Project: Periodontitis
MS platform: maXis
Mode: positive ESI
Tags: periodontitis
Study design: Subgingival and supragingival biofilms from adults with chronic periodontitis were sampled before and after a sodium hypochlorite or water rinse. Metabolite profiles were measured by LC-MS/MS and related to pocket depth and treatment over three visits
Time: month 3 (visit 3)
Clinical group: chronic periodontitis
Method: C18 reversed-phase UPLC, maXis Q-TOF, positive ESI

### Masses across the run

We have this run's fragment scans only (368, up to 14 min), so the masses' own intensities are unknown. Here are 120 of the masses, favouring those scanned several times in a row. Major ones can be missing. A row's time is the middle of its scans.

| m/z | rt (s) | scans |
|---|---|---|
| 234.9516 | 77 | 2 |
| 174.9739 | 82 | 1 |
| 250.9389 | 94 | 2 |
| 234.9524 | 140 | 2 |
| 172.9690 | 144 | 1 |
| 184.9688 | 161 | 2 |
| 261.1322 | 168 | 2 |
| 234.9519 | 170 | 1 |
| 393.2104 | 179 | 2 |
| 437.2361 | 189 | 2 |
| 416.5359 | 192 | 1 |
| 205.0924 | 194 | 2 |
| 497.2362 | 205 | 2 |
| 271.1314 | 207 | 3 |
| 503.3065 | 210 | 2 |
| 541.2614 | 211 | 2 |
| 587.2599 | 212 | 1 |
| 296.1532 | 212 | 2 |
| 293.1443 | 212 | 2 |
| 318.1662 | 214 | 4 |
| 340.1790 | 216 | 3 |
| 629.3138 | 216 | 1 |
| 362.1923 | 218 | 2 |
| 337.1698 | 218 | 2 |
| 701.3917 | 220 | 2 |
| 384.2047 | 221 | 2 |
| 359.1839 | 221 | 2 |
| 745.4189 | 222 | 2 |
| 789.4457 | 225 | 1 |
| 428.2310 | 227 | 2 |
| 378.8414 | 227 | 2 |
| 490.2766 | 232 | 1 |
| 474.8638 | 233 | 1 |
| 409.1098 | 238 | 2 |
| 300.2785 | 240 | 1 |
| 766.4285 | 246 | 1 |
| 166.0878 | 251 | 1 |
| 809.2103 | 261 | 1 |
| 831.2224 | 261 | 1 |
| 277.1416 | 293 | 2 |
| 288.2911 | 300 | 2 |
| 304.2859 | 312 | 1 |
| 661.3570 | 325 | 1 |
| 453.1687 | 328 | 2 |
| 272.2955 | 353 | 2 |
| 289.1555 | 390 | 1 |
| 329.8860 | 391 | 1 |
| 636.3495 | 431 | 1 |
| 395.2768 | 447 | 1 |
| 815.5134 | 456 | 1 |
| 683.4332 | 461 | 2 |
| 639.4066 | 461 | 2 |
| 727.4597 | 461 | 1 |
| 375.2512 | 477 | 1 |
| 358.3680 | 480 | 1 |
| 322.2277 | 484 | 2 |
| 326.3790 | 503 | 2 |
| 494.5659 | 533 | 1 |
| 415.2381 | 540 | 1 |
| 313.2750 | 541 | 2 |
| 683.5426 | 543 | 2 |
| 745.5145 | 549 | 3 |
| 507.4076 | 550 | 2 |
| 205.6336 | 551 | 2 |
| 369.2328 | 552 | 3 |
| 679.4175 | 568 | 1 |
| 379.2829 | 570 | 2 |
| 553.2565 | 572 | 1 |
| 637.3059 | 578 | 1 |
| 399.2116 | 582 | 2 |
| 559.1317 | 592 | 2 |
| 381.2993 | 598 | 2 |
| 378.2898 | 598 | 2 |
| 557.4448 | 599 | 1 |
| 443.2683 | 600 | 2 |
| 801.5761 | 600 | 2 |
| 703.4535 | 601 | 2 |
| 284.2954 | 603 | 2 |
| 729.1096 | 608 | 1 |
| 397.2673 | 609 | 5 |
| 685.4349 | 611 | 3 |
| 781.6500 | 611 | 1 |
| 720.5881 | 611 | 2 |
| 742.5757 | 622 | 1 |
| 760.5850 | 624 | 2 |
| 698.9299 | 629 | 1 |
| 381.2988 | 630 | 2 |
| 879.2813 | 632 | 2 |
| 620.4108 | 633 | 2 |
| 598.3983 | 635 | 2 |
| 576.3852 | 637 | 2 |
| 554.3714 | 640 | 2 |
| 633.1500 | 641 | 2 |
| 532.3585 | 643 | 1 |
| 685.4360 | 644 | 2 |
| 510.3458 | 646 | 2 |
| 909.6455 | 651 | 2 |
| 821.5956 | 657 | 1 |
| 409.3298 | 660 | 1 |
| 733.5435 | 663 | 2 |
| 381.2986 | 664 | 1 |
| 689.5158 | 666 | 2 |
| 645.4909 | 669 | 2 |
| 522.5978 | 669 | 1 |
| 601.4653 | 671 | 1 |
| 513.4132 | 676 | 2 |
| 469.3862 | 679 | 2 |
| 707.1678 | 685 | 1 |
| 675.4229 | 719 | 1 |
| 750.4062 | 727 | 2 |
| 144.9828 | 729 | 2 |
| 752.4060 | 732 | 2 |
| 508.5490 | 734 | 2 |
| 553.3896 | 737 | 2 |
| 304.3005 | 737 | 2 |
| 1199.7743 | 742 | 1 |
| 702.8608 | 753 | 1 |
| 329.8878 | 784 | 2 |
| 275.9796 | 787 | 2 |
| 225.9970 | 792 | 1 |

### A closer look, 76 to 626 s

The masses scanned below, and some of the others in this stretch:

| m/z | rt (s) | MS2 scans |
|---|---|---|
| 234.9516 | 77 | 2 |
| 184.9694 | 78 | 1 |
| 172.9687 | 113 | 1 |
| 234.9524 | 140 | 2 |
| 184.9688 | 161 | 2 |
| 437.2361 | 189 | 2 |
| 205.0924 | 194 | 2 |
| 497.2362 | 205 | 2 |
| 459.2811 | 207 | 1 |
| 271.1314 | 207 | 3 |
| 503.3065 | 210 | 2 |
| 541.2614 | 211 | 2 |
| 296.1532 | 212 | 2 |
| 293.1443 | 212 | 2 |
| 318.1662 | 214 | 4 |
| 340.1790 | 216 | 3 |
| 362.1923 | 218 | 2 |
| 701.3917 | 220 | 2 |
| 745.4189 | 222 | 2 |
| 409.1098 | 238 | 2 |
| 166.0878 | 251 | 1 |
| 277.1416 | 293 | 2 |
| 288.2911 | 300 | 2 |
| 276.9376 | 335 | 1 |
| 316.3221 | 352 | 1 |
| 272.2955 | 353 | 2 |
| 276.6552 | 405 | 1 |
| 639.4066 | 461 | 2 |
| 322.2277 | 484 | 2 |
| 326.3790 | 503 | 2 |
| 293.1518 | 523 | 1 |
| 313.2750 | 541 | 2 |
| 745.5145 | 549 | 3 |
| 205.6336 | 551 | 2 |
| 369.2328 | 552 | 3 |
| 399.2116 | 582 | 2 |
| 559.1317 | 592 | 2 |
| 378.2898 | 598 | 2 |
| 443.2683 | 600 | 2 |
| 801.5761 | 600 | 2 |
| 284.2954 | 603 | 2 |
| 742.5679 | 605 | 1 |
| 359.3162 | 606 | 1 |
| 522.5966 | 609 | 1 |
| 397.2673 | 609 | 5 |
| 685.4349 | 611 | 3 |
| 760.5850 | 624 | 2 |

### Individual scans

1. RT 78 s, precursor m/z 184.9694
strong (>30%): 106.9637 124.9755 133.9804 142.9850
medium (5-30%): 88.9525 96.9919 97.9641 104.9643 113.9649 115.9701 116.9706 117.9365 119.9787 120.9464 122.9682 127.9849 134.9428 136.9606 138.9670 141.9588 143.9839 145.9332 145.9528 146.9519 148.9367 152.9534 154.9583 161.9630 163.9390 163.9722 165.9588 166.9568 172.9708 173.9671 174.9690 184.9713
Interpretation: Reads as inorganic or metal-containing ion. (p = 0.80)

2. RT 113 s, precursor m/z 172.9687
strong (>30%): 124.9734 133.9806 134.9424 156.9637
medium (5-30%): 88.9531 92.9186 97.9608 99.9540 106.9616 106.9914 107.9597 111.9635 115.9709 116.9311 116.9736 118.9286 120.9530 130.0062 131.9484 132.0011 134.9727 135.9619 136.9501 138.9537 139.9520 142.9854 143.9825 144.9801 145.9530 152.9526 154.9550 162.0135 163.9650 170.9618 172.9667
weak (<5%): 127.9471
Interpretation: Reads as inorganic or metal-containing ion. (p = 0.80)

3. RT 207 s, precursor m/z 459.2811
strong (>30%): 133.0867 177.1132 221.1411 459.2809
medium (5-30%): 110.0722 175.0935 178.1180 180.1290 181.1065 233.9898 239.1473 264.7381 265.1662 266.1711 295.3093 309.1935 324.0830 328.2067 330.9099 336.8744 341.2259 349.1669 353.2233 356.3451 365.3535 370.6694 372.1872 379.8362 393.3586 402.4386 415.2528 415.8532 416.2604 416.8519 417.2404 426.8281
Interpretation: Likely decaethylene glycol, OCCOCCOCCOCCOCCOCCOCCOCCOCCOCCO (C20H42O11, [M+H]+). (p = 0.83). Class: Organooxygen compounds.
Annotated peaks:
- 133.0867 = C6H13O3+ (piece *CCOCCOCCO)
- 177.1132 = C8H17O4+ (piece *CCOCCOCCOCCO)
- 181.1065 = C7H17O5+
- 221.1411 = C10H21O5+ (piece *CCOCCOCCOCCOCCO)
- 239.1473 = C10H23O6+ (piece *OCCOCCOCCOCCOCCO)
- 265.1662 = C12H25O6+ (piece *CCOCCOCCOCCOCCOCCO)
- 309.1935 = C14H29O7+ (piece *CCOCCOCCOCCOCCOCCOCCO)
- 415.2528 = C18H39O10+
- 459.2809 = C20H43O11+ (precursor)
Possible structures for C20H42O11 [M+H]+ (probability):
- decaethylene glycol, OCCOCCOCCOCCOCCOCCOCCOCCOCCOCCO 0.83
- none of these 0.17

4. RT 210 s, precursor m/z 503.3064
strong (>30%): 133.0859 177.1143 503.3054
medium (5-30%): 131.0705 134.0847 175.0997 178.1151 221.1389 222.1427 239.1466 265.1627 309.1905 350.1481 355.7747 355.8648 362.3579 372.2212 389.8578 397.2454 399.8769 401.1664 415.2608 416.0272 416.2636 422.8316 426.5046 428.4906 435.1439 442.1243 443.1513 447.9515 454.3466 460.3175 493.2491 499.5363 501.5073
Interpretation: Likely undecaethylene glycol, OCCOCCOCCOCCOCCOCCOCCOCCOCCOCCOCCO (C22H46O12, [M+H]+). (p = 0.83). Class: Organooxygen compounds.
Annotated peaks:
- 131.0705 = C6H11O3+
- 133.0859 = C6H13O3+ (piece *CCOCCOCCO)
- 177.1143 = C8H17O4+ (piece *CCOCCOCCOCCO)
- 221.1389 = C10H21O5+ (piece *CCOCCOCCOCCOCCO)
- 239.1466 = C10H23O6+ (piece *OCCOCCOCCOCCOCCO)
- 265.1627 = C12H25O6+ (piece *CCOCCOCCOCCOCCOCCO)
- 309.1905 = C14H29O7+ (piece *CCOCCOCCOCCOCCOCCOCCO)
- 397.2454 = C18H37O9+ (piece *CCOCCOCCOCCOCCOCCOCCOCCOCCO)
- 503.3054 = C22H47O12+ (precursor)
Possible structures for C22H46O12 [M+H]+ (probability):
- undecaethylene glycol, OCCOCCOCCOCCOCCOCCOCCOCCOCCOCCOCCO 0.83
- none of these 0.17

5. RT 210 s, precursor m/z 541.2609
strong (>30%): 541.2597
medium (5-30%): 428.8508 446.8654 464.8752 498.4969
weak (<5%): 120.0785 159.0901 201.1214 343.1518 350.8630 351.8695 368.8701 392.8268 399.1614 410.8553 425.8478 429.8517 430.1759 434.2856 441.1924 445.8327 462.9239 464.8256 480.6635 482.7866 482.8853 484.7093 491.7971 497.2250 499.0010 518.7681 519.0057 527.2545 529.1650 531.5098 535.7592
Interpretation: Appears at about the same time as scan 4, and together they fit one molecule, C22H46O12, as [M+H]+ there and [M+K]+ here. So this ion is probably C22H46KO12+.

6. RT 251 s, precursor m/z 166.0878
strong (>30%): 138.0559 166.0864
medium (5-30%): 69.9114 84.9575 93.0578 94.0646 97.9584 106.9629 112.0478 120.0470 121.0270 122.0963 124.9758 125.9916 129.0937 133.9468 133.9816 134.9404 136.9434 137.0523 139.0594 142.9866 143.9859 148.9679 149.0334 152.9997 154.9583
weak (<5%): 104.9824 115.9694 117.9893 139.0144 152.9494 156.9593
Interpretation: C9H12NO2+; most likely C9H11NO2 as [M+H]+. No structure assigned. (p = 0.97).
Annotated peaks:
- 94.0646 = C6H8N+
- 121.0270 = C7H5O2+
- 122.0963 = C8H12N+
- 138.0559 = C7H8NO2+
- 166.0864 = C9H12NO2+ (precursor)
Possible structures for C9H11NO2 [M+H]+ (probability):
- benzocaine, CCOC(=O)c1ccc(N)cc1 0.26
- Ethyl 3-aminobenzoate, CCOC(=O)c1cccc(N)c1 0.12
- none of these 0.62

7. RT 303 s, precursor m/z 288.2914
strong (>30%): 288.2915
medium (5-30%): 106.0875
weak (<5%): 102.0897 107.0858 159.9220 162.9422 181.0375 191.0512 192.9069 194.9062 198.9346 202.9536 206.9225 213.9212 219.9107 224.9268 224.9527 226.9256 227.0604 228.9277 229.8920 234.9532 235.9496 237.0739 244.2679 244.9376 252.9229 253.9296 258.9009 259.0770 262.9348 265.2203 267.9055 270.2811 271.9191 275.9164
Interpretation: Tentative composition C17H38NO2+. (p = 0.86).
Annotated peaks:
- 106.0875 = C4H12NO2+
- 107.0858 = C8H11+
- 270.2811 = C17H36NO+
- 288.2915 = C17H38NO2+ (precursor)

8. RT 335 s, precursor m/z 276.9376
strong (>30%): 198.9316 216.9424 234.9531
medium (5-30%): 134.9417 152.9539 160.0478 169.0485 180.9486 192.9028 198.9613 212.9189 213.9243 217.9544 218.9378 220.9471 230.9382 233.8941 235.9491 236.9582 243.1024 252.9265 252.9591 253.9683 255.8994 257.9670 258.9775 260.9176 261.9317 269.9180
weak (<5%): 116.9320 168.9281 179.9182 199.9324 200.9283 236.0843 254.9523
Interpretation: Reads as inorganic or metal-containing ion. A better scan would help confirm this. (p = 0.77)

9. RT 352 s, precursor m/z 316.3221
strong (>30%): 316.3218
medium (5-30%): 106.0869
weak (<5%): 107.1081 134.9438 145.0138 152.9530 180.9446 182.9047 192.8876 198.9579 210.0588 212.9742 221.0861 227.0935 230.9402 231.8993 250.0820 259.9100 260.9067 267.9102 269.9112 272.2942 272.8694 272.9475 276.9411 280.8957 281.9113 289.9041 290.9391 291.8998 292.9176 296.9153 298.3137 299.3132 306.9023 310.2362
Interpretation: Tentative composition C19H42NO2+.

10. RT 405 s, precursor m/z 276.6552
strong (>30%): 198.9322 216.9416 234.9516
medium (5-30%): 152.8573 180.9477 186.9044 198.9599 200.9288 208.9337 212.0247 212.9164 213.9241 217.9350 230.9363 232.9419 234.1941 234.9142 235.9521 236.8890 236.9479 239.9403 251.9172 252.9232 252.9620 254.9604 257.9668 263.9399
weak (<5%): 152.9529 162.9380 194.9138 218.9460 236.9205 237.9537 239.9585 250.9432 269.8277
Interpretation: Reads as inorganic or metal-containing ion. (p = 0.80)

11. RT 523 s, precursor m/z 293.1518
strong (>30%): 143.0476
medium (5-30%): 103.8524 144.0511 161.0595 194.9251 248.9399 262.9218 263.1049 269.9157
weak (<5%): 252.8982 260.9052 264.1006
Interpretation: Formula candidates: C20H21O2+, score 0.35.

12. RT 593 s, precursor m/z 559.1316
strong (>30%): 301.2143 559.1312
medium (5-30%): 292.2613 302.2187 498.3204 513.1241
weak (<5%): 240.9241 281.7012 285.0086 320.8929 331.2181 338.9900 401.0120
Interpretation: Mass differences fit CH2O2 to 513.1241. Formula candidates: C23H33BrClN4O5+, score 0.09.

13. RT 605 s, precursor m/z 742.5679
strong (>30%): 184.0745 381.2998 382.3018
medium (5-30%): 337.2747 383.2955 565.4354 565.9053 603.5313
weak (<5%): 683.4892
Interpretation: Tentatively the lipid PC O-32:0 (C40H82NO7P, [M+Na]+). This ion alone may not settle the call. (p = 0.66).
Annotated peaks:
- 565.4354 = C32H63NaO4P+

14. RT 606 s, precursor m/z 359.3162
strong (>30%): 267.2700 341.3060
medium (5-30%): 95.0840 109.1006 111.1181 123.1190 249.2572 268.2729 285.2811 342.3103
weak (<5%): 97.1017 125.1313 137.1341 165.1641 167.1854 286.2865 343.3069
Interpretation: Probably MG 18:0, C21H42O4, as [M+H]+. (p = 0.74).
Annotated peaks:
- 95.0840 = C7H11+
- 109.1006 = C8H13+
- 111.1181 = C8H15+
- 137.1341 = C10H17+
- 249.2572 = C18H33+
- 267.2700 = C18H35O+
- 285.2811 = C18H37O2+
- 341.3060 = C21H41O3+

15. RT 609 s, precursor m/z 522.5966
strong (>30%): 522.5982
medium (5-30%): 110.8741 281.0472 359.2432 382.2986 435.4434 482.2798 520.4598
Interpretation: Tentative composition C36H76N+. A better scan would help confirm this.

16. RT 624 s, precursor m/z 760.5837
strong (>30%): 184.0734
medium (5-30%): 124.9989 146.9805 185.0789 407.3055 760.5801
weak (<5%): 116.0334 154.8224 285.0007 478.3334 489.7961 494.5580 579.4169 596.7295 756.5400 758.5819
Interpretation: C42H83NO8P+; most likely C42H82NO8P as [M+H]+. No structure assigned. (p = 0.91). Class: Glycerophospholipids.
Annotated peaks:
- 124.9989 = C2H6O4P+
- 184.0734 = C5H15NO4P+
- 760.5801 = C42H83NO8P+ (precursor)

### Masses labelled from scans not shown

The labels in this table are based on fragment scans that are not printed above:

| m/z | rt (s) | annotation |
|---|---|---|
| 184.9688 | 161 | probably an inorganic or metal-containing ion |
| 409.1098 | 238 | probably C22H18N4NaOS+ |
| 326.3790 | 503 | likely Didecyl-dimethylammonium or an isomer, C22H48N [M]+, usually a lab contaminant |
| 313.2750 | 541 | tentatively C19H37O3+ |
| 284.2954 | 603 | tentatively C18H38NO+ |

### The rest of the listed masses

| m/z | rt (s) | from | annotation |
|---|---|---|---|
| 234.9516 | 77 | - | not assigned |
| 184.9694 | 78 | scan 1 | probably an inorganic or metal-containing ion |
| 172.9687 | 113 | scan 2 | probably an inorganic or metal-containing ion |
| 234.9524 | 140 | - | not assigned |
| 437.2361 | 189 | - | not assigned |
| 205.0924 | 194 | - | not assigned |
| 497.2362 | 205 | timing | probably [M+K]+ of the molecule that gives 459.2811 (likely decaethylene glycol), usually a lab contaminant |
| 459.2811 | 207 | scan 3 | likely decaethylene glycol, C20H42O11 [M+H]+, usually a lab contaminant |
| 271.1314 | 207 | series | probably a PEG-type polymer or detergent, one of a series 44.026 Da apart in neutral mass |
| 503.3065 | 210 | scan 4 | likely undecaethylene glycol, C22H46O12 [M+H]+, usually a lab contaminant |
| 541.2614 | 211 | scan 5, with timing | probably [M+K]+ of the molecule that gives 503.3065 (likely undecaethylene glycol), usually a lab contaminant |
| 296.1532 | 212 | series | probably a PEG-type polymer or detergent, one of a series 44.026 Da apart in neutral mass |
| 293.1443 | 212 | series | probably a PEG-type polymer or detergent, one of a series 44.026 Da apart in neutral mass |
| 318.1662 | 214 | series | probably a PEG-type polymer or detergent, one of a series 44.026 Da apart in neutral mass |
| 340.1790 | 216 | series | probably a PEG-type polymer or detergent, one of a series 44.026 Da apart in neutral mass |
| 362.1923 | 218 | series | probably a PEG-type polymer or detergent, one of a series 44.026 Da apart in neutral mass |
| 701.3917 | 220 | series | probably a PEG-type polymer or detergent, one of a series 44.026 Da apart in neutral mass |
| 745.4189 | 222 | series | probably a PEG-type polymer or detergent, one of a series 44.026 Da apart in neutral mass |
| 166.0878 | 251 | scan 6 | probably C9H11NO2 [M+H]+ |
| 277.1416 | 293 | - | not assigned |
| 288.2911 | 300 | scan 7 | tentatively C17H38NO2+ |
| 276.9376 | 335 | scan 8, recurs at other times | probably an inorganic or metal-containing ion (perhaps background, or a peak's tail) |
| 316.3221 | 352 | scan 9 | tentatively C19H42NO2+ |
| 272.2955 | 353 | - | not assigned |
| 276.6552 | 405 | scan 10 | probably an inorganic or metal-containing ion |
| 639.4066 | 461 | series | probably a PEG-type polymer or detergent, one of a series 44.026 Da apart in neutral mass |
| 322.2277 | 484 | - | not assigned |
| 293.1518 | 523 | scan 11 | not assigned |
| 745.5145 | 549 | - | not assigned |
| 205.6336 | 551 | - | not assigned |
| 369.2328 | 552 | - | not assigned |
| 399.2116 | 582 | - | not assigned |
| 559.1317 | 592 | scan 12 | not assigned |
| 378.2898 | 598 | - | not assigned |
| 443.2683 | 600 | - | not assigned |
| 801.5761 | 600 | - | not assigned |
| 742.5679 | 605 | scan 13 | tentatively PC O-32:0, C40H82NO7P [M+Na]+ |
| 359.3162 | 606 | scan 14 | likely MG 18:0, C21H42O4 [M+H]+ |
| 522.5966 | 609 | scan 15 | tentatively C36H76N+ |
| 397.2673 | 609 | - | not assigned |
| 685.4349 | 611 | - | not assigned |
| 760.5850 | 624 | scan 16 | probably C42H82NO8P [M+H]+ |

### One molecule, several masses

- At 207 s, 2 masses probably come from one molecule, likely decaethylene glycol (C20H42O11), usually a lab contaminant: 459.2811 [M+H]+ and 497.2362 [M+K]+.
- At 210 s, 2 masses probably come from one molecule, likely undecaethylene glycol (C22H46O12), usually a lab contaminant: 503.3065 [M+H]+ and 541.2614 [M+K]+.